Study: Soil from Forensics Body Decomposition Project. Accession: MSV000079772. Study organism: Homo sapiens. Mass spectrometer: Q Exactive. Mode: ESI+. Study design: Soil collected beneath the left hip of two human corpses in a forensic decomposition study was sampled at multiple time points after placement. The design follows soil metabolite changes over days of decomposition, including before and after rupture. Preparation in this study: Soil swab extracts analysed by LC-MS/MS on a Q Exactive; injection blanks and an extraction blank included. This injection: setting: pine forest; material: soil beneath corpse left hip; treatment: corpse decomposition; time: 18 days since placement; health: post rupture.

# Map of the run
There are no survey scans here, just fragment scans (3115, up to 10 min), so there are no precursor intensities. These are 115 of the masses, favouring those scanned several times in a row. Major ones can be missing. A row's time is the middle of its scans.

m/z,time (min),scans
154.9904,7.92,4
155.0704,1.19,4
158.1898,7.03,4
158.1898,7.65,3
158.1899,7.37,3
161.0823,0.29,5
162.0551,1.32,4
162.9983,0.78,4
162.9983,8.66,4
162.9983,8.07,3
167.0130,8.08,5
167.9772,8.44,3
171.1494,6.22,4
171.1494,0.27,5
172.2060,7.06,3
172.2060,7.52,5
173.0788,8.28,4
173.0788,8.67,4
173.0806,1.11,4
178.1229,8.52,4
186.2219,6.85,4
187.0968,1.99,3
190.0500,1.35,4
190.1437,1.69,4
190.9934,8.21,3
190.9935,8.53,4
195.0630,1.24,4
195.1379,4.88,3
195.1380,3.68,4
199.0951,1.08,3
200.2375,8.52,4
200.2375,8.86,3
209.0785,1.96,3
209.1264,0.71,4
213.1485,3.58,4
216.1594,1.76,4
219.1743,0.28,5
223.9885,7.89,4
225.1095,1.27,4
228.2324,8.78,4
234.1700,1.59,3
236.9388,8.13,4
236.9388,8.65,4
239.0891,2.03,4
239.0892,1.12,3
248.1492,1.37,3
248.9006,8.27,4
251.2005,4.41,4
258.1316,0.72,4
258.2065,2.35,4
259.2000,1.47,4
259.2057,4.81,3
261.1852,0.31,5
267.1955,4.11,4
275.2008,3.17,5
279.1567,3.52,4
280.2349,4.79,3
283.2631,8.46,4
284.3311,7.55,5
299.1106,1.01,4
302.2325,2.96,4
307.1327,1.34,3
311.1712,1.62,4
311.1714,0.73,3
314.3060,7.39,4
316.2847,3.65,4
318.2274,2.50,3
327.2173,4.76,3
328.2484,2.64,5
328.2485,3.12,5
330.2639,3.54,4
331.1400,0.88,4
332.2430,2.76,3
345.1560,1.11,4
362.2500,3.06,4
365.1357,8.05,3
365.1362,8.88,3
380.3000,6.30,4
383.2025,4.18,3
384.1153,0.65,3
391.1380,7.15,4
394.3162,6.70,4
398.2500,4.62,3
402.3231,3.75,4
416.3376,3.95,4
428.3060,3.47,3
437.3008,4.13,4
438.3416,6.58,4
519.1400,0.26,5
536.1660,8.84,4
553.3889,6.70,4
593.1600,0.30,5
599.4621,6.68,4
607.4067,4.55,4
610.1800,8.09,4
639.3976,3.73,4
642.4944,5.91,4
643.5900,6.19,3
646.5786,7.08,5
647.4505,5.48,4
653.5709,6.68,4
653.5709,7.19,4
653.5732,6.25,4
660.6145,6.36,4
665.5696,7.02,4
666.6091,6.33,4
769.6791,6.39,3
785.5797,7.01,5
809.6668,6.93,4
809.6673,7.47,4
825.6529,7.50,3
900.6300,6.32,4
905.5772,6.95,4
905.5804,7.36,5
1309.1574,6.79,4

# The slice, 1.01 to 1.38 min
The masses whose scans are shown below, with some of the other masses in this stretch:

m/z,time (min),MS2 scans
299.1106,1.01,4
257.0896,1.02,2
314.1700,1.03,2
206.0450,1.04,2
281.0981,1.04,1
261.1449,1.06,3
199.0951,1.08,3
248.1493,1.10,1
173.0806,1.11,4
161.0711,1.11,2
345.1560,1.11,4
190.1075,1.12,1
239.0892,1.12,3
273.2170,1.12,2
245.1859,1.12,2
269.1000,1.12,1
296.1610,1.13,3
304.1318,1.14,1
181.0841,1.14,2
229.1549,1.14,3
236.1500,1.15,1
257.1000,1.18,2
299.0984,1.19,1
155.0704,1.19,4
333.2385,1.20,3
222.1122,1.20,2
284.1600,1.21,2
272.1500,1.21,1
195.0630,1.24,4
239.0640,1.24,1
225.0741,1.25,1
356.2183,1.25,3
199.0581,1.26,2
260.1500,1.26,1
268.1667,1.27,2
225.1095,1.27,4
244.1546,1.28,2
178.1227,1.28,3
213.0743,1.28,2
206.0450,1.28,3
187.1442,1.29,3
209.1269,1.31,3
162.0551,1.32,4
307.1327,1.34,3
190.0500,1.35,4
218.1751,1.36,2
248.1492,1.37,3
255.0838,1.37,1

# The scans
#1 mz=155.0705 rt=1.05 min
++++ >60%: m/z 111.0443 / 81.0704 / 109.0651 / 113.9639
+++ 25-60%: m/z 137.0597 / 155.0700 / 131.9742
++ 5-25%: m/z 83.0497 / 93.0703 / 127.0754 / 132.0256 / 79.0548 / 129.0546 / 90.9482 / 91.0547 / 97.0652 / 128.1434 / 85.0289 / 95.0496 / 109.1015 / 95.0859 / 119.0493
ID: Ion formula C8H11O3+; adduct and structure open.
Peak formulas, by exact mass: m/z 79.0548 C6H7+ (C2H4O3 lost); m/z 81.0704 C6H9+ (C2H2O3 lost); m/z 83.0497 C5H7O+ (C3H4O2 lost); m/z 85.0289 C4H5O2+ (C4H6O lost); m/z 91.0547 C7H7+ (CH2O2 + H2O lost); m/z 93.0703 C7H9+ (CH2O3 lost); m/z 95.0496 C6H7O+ (C2H4O2 lost); m/z 97.0652 C6H9O+ (C2H2O2 lost); m/z 109.0651 C7H9O+ (CH2O2 lost); m/z 111.0443 C6H7O2+ (C2H4O lost); m/z 119.0493 C8H7O+ (2 H2O lost); m/z 127.0754 C7H11O2+ (CO lost); m/z 129.0546 C6H9O3+ (C2H2 lost); m/z 137.0597 C8H9O2+ (H2O lost); m/z 155.0700 C8H11O3+ (precursor)

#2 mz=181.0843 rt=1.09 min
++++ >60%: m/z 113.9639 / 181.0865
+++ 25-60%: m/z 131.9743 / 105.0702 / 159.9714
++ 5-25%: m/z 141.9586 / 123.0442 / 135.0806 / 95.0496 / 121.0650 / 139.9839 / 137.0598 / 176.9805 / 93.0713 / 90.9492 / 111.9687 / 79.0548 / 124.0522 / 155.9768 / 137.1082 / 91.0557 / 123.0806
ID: Low-mass fragments fit 135.0806 C9H11O+, 123.0806 C8H11O+, 123.0442 C7H7O2+, 121.0650 C8H9O+, 105.0702 C8H9+.

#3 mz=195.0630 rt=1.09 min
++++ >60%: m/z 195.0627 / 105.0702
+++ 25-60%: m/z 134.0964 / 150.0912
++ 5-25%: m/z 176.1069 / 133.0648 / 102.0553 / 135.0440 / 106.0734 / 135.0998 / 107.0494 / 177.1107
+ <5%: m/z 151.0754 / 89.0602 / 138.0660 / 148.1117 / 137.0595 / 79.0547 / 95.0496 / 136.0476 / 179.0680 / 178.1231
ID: Ion formula probably C8H12NaO4+. This scan alone may not settle the call.

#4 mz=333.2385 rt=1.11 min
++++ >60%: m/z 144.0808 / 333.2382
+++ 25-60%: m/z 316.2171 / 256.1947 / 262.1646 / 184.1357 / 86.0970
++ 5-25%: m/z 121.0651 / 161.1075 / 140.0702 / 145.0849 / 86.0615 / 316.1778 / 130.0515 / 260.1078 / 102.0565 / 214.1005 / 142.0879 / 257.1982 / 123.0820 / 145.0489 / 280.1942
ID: Low-mass fragments fit 121.0651 C8H9O+, 86.0970 C5H12N+. Possible markers: 86.0970 (leucine or isoleucine immonium).

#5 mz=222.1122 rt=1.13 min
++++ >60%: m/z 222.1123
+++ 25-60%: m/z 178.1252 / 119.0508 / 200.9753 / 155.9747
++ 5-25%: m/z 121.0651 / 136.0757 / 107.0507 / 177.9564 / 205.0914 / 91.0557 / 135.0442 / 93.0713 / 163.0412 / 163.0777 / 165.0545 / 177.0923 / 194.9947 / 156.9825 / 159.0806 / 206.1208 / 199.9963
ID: Ion formula probably C12H16NO3+.

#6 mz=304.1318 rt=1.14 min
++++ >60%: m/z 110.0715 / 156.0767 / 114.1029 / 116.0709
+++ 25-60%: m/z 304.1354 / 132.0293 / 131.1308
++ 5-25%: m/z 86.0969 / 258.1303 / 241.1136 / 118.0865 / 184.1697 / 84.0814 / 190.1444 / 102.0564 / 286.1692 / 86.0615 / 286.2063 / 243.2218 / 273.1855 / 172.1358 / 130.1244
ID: Low-mass fragments fit 156.0767 C6H10N3O2+, 118.0865 C5H12NO2+, 116.0709 C5H10NO2+, 114.1029 C5H12N3+, 110.0715 C5H8N3+, 86.0969 C5H12N+, 84.0814 C5H10N+. Possible markers: 110.0715 (histidine immonium), 86.0969 (leucine or isoleucine immonium), 84.0814 (lysine or pipecolate immonium).

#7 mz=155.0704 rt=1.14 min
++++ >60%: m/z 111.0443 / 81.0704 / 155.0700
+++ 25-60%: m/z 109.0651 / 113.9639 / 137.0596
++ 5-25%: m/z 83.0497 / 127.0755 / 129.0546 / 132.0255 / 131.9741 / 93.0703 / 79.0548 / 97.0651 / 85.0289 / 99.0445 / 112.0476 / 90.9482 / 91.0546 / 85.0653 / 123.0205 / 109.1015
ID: Ion formula C8H11O3+; adduct and structure open.
Peak formulas, by exact mass: m/z 79.0548 C6H7+ (C2H4O3 lost); m/z 81.0704 C6H9+ (C2H2O3 lost); m/z 83.0497 C5H7O+ (C3H4O2 lost); m/z 85.0289 C4H5O2+ (C4H6O lost); m/z 85.0653 C5H9O+ (C3H2O2 lost); m/z 91.0546 C7H7+ (CH2O2 + H2O lost); m/z 93.0703 C7H9+ (CH2O3 lost); m/z 97.0651 C6H9O+ (C2H2O2 lost); m/z 99.0445 C5H7O2+ (C3H4O lost); m/z 109.0651 C7H9O+ (CH2O2 lost); m/z 111.0443 C6H7O2+ (C2H4O lost); m/z 127.0755 C7H11O2+ (CO lost); m/z 129.0546 C6H9O3+ (C2H2 lost); m/z 137.0596 C8H9O2+ (H2O lost); m/z 155.0700 C8H11O3+ (precursor)

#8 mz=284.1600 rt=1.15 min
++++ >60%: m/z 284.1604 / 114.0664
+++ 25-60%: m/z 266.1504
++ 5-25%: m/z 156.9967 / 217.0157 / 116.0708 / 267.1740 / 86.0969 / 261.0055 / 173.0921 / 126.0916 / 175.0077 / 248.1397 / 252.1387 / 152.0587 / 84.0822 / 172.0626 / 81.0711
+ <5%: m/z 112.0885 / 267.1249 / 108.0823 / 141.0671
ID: Candidate ion formulas, none certain: C13H22N3O4+, score 0.79. The first would be C13H21N3O4 as [M+H]+. Assuming C13H22N3O4+: fragment formulas: 266.1504 C13H20N3O3+, 248.1397 C13H18N3O2+, 173.0921 C7H13N2O3+, 141.0671 C6H9N2O2+, 126.0916 C7H12NO+, 114.0664 C4H8N3O+, 86.0969 C5H12N+. Losses from the precursor: H2O to 266.1504.

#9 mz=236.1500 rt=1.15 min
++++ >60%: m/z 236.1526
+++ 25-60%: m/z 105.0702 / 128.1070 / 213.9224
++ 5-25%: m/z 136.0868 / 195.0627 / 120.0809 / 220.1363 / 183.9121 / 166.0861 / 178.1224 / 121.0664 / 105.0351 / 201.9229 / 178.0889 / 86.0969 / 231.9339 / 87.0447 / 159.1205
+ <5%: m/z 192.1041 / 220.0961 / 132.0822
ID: Low-mass fragments fit 136.0868 C7H10N3+, 128.1070 C7H14NO+, 87.0447 C4H7O2+, 86.0969 C5H12N+.

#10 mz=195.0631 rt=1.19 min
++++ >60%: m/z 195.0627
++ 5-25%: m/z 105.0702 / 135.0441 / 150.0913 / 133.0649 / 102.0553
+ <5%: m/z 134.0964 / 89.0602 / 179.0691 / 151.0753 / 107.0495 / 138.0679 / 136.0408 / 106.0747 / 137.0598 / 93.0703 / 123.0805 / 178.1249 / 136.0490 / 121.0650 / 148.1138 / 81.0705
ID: Ion C8H12NaO4+, likely [M+Na]+ of C8H12O4; structure open. This scan alone may not settle the call.
Peak formulas, by exact mass: m/z 81.0705 C6H9+ (C2H3NaO4 lost); m/z 89.0602 C4H9O2+ (C4H3NaO2 lost); m/z 93.0703 C7H9+ (CH3NaO4 lost); m/z 107.0495 C7H7O+; m/z 121.0650 C8H9O+; m/z 135.0441 C8H7O2+; m/z 137.0598 C8H9O2+; m/z 138.0679 C8H10O2+•; m/z 195.0627 C8H12NaO4+ (precursor)

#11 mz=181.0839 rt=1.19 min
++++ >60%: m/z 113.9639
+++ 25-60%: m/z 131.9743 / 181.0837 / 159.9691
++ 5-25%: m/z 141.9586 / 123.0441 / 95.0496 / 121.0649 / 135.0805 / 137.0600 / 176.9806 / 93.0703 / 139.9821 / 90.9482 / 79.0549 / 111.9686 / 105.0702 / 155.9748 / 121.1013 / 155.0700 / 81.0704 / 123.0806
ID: Ion formula probably C8H14NaO3+. This spectrum alone may not be enough to confirm it. Much of the strong signal is not assigned to this ion.

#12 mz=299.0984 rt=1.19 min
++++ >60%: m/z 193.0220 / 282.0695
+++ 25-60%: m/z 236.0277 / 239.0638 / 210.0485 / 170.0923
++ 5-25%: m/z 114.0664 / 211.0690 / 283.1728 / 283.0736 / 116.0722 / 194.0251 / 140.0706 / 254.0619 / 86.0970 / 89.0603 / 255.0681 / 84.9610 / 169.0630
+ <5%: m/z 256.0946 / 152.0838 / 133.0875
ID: Low-mass fragments fit 170.0923 C7H12N3O2+, 140.0706 C7H10NO2+, 114.0664 C4H8N3O+, 89.0603 C4H9O2+, 86.0970 C5H12N+.

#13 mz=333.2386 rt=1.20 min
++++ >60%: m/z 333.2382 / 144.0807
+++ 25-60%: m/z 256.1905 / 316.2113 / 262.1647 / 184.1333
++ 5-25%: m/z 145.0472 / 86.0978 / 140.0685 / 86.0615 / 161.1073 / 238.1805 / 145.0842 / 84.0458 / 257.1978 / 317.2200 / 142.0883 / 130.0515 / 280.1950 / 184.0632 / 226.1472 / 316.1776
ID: Candidate ion formulas, none certain: C16H33N2O5+, score 0.91. The first would be C16H32N2O5 as [M+H]+. Assuming C16H33N2O5+: fragments: 316.2113 C16H30NO5+, 262.1647 C12H24NO5+, 256.1905 C14H26NO3+, 238.1805 C14H24NO2+, 184.1333 C10H18NO2+, 161.1073 C10H13N2+, 144.0807 C10H10N+.

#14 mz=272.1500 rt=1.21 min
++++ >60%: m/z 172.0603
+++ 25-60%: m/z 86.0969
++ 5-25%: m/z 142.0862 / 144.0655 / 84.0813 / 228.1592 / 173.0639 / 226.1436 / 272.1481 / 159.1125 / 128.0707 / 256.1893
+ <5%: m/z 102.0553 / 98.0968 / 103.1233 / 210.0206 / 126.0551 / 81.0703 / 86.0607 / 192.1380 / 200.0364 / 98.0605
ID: Ion formula C13H22NO5+; adduct and structure open. Class: Carboxylic acids and derivatives.
Peak formulas, by exact mass: m/z 84.0813 C5H10N+ (C8H12O5 lost); m/z 86.0969 C5H12N+ (C8H10O5 lost); m/z 98.0968 C6H12N+ (C7H10O5 lost); m/z 102.0553 C4H8NO2+ (C9H14O3 lost); m/z 128.0707 C6H10NO2+ (C7H12O3 lost); m/z 142.0862 C7H12NO2+ (C6H10O3 lost); m/z 144.0655 C6H10NO3+ (C7H12O2 lost); m/z 172.0603 C7H10NO4+ (C6H12O lost); m/z 226.1436 C12H20NO3+ (CH2O2 lost); m/z 228.1592 C12H22NO3+ (CO2 lost); m/z 272.1481 C13H22NO5+ (precursor)

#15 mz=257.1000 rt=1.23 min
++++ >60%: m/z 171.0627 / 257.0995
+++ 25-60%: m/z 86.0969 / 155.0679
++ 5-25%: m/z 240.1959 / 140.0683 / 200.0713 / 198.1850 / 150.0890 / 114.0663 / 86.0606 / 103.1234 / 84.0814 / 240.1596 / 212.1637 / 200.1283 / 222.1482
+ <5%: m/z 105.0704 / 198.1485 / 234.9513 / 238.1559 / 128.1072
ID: Low-mass fragments fit 114.0663 C4H8N3O+, 103.1234 C5H15N2+, 86.0969 C5H12N+, 86.0606 C4H8NO+, 84.0814 C5H10N+. Possible markers: 86.0969 (leucine or isoleucine immonium).

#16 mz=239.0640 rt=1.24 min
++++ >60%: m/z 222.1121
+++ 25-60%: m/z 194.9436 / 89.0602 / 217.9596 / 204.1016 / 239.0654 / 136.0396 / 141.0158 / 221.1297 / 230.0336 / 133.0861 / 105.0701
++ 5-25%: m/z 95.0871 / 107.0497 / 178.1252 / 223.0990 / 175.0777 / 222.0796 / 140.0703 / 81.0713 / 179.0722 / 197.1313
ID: Low-mass fragments fit 89.0602 C4H9O2+. Possible markers: 89.0602 (polyethylene glycol unit).

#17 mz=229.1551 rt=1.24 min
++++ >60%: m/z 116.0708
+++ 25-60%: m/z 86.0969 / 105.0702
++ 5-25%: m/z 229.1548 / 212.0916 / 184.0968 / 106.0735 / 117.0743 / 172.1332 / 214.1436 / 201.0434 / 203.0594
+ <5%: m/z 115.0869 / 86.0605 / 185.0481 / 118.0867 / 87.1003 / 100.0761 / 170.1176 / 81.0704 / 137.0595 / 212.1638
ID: Ion C11H21N2O3+, likely [M+H]+ of C11H20N2O3; structure open. Class: Carboxylic acids and derivatives.
Chance of each structure for C11H20N2O3 [M+H]+: H-Ile-Pro-OH, CCC(C)C(N)C(=O)N1CCCC1C(=O)O 0.15; Leucylproline, CC(C)CC(N)C(=O)N1CCCC1C(=O)O 0.12; other 0.73
Peak formulas, by exact mass: m/z 86.0605 C4H8NO+ (C7H13NO2 lost); m/z 86.0969 C5H12N+ (C6H9NO3 lost); m/z 105.0702 C8H9+; m/z 115.0869 C5H11N2O+ (C6H10O2 lost); m/z 116.0708 C5H10NO2+ (C6H11NO lost); m/z 172.1332 C9H18NO2+ (C2H3NO lost); m/z 184.0968 C9H14NO3+ (C2H7N lost); m/z 229.1548 C11H21N2O3+ (precursor)

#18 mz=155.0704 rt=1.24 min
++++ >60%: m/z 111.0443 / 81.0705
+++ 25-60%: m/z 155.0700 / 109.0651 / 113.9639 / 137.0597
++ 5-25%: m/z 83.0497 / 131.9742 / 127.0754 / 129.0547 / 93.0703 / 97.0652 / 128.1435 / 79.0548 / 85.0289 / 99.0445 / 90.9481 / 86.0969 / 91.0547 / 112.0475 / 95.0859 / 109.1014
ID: Ion formula C8H11O3+; adduct and structure open.
Peak formulas, by exact mass: m/z 79.0548 C6H7+ (C2H4O3 lost); m/z 81.0705 C6H9+ (C2H2O3 lost); m/z 83.0497 C5H7O+ (C3H4O2 lost); m/z 85.0289 C4H5O2+ (C4H6O lost); m/z 91.0547 C7H7+ (CH2O2 + H2O lost); m/z 93.0703 C7H9+ (CH2O3 lost); m/z 97.0652 C6H9O+ (C2H2O2 lost); m/z 99.0445 C5H7O2+ (C3H4O lost); m/z 109.0651 C7H9O+ (CH2O2 lost); m/z 111.0443 C6H7O2+ (C2H4O lost); m/z 127.0754 C7H11O2+ (CO lost); m/z 129.0547 C6H9O3+ (C2H2 lost); m/z 137.0597 C8H9O2+ (H2O lost); m/z 155.0700 C8H11O3+ (precursor)

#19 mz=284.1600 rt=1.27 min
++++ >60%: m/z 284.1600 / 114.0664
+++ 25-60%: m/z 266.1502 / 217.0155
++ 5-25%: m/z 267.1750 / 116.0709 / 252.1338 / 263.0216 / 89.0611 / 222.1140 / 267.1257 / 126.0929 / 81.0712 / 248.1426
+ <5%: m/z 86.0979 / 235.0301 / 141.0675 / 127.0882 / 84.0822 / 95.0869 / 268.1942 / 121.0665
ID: Losses from the precursor: H2O to 266.1502, CH4O to 252.1338. Low-mass fragments fit 116.0709 C5H10NO2+, 114.0664 C4H8N3O+.

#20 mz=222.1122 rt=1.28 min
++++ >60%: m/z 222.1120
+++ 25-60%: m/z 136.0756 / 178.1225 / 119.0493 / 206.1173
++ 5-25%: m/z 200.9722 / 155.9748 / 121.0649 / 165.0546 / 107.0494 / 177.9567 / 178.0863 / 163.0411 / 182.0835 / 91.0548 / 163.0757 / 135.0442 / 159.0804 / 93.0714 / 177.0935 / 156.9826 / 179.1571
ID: Ion formula C12H16NO3+; adduct and structure open.
Chance of each structure for C12H15NO3 [M+H]+: hydrocotarnine, COc1c2c(cc3c1OCO3)CCN(C)C2 0.07; O-Allyl-tyrosine, C=CCOc1ccc(CC(N)C(=O)O)cc1 0.03; other 0.90
Peak formulas, by exact mass: m/z 91.0548 C7H7+ (C5H9NO3 lost); m/z 107.0494 C7H7O+ (C5H9NO2 lost); m/z 119.0493 C8H7O+ (C4H9NO2 lost); m/z 121.0649 C8H9O+ (C4H7NO2 lost); m/z 135.0442 C8H7O2+ (C4H9NO lost); m/z 136.0756 C8H10NO+ (C4H6O2 lost); m/z 159.0804 C11H11O+ (CH5NO2 lost); m/z 163.0757 C10H11O2+ (C2H5NO lost); m/z 165.0546 C9H9O3+ (C3H7N lost); m/z 178.0863 C10H12NO2+ (C2H4O lost); m/z 178.1225 C11H16NO+ (CO2 lost); m/z 222.1120 C12H16NO3+ (precursor)

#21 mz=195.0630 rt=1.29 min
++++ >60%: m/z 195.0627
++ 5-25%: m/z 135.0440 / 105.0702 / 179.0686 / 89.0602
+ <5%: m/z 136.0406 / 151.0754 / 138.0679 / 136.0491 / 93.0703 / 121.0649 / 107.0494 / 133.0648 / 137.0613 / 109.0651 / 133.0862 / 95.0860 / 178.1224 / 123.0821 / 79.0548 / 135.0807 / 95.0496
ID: Ion C8H12NaO4+, likely [M+Na]+ of C8H12O4; structure open.
Peak formulas, by exact mass: m/z 79.0548 C6H7+ (C2H5NaO4 lost); m/z 89.0602 C4H9O2+ (C4H3NaO2 lost); m/z 93.0703 C7H9+ (CH3NaO4 lost); m/z 95.0496 C6H7O+ (C2H5NaO3 lost); m/z 107.0494 C7H7O+; m/z 109.0651 C7H9O+ (CH3NaO3 lost); m/z 121.0649 C8H9O+; m/z 135.0440 C8H7O2+; m/z 138.0679 C8H10O2+•; m/z 195.0627 C8H12NaO4+ (precursor)

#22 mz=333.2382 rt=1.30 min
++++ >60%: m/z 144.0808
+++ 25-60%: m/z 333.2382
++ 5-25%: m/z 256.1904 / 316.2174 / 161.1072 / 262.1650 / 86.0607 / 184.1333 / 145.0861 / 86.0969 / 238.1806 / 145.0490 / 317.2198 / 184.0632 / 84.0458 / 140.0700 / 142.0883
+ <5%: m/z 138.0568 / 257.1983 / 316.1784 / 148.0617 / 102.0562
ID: Candidate ion formulas, none certain: C16H33N2O5+, score 0.39. Low-mass fragments fit 86.0969 C5H12N+, 86.0607 C4H8NO+.

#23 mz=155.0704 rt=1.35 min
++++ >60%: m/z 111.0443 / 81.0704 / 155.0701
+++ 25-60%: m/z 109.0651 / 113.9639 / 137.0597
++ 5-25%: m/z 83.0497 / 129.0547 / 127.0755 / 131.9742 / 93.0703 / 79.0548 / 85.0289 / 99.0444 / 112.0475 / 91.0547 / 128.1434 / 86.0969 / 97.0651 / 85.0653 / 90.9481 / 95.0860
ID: Ion formula C8H11O3+; adduct and structure open.
Peak formulas, by exact mass: m/z 79.0548 C6H7+ (C2H4O3 lost); m/z 81.0704 C6H9+ (C2H2O3 lost); m/z 83.0497 C5H7O+ (C3H4O2 lost); m/z 85.0289 C4H5O2+ (C4H6O lost); m/z 85.0653 C5H9O+ (C3H2O2 lost); m/z 91.0547 C7H7+ (CH2O2 + H2O lost); m/z 93.0703 C7H9+ (CH2O3 lost); m/z 97.0651 C6H9O+ (C2H2O2 lost); m/z 99.0444 C5H7O2+ (C3H4O lost); m/z 109.0651 C7H9O+ (CH2O2 lost); m/z 111.0443 C6H7O2+ (C2H4O lost); m/z 127.0755 C7H11O2+ (CO lost); m/z 129.0547 C6H9O3+ (C2H2 lost); m/z 137.0597 C8H9O2+ (H2O lost); m/z 155.0701 C8H11O3+ (precursor)

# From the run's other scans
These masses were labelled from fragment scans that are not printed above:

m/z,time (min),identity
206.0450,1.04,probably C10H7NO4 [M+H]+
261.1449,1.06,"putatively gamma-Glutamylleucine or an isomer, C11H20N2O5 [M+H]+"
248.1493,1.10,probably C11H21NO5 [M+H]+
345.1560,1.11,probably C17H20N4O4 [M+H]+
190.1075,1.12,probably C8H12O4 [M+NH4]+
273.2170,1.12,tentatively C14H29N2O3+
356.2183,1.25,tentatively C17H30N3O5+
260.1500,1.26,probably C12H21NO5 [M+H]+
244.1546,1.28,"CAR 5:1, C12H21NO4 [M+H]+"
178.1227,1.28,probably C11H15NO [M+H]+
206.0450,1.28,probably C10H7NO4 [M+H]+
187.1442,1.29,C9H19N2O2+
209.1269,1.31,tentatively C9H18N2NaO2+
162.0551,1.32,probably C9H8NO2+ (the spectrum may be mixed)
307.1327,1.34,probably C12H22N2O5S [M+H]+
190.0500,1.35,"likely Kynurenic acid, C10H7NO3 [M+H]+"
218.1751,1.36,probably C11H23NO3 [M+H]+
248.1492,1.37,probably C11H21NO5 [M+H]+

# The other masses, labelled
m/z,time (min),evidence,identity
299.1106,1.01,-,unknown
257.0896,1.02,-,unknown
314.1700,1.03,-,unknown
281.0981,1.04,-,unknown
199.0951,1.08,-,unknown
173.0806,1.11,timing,probably [M+H]+ of the molecule that gives 190.1075 (C8H12O4)
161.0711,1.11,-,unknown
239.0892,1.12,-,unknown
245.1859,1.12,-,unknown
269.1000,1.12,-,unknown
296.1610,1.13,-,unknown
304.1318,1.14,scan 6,unknown
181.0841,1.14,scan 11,tentatively C8H14NaO3+ (the spectrum may be mixed)
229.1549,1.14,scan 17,probably C11H20N2O3 [M+H]+
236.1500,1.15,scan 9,unknown
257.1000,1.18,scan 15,unknown
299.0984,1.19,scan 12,unknown
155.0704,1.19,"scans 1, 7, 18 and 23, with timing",probably [M+H-H2O]+ of the molecule that gives 190.1075 (C8H12O4)
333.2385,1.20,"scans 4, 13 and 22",unknown
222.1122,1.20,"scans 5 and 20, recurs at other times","tentatively C12H16NO3+ (perhaps background, or a peak's tail)"
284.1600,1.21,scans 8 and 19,unknown
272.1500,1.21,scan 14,C13H22NO5+
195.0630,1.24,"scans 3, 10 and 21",probably C8H12O4 [M+Na]+
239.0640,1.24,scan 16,unknown
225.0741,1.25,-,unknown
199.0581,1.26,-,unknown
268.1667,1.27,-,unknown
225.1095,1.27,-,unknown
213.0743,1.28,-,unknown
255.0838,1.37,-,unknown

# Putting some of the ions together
- At 1.12 min, 3 masses probably come from one molecule, C8H12O4: 190.1075 [M+NH4]+, 173.0806 [M+H]+ and 155.0704 [M+H-H2O]+.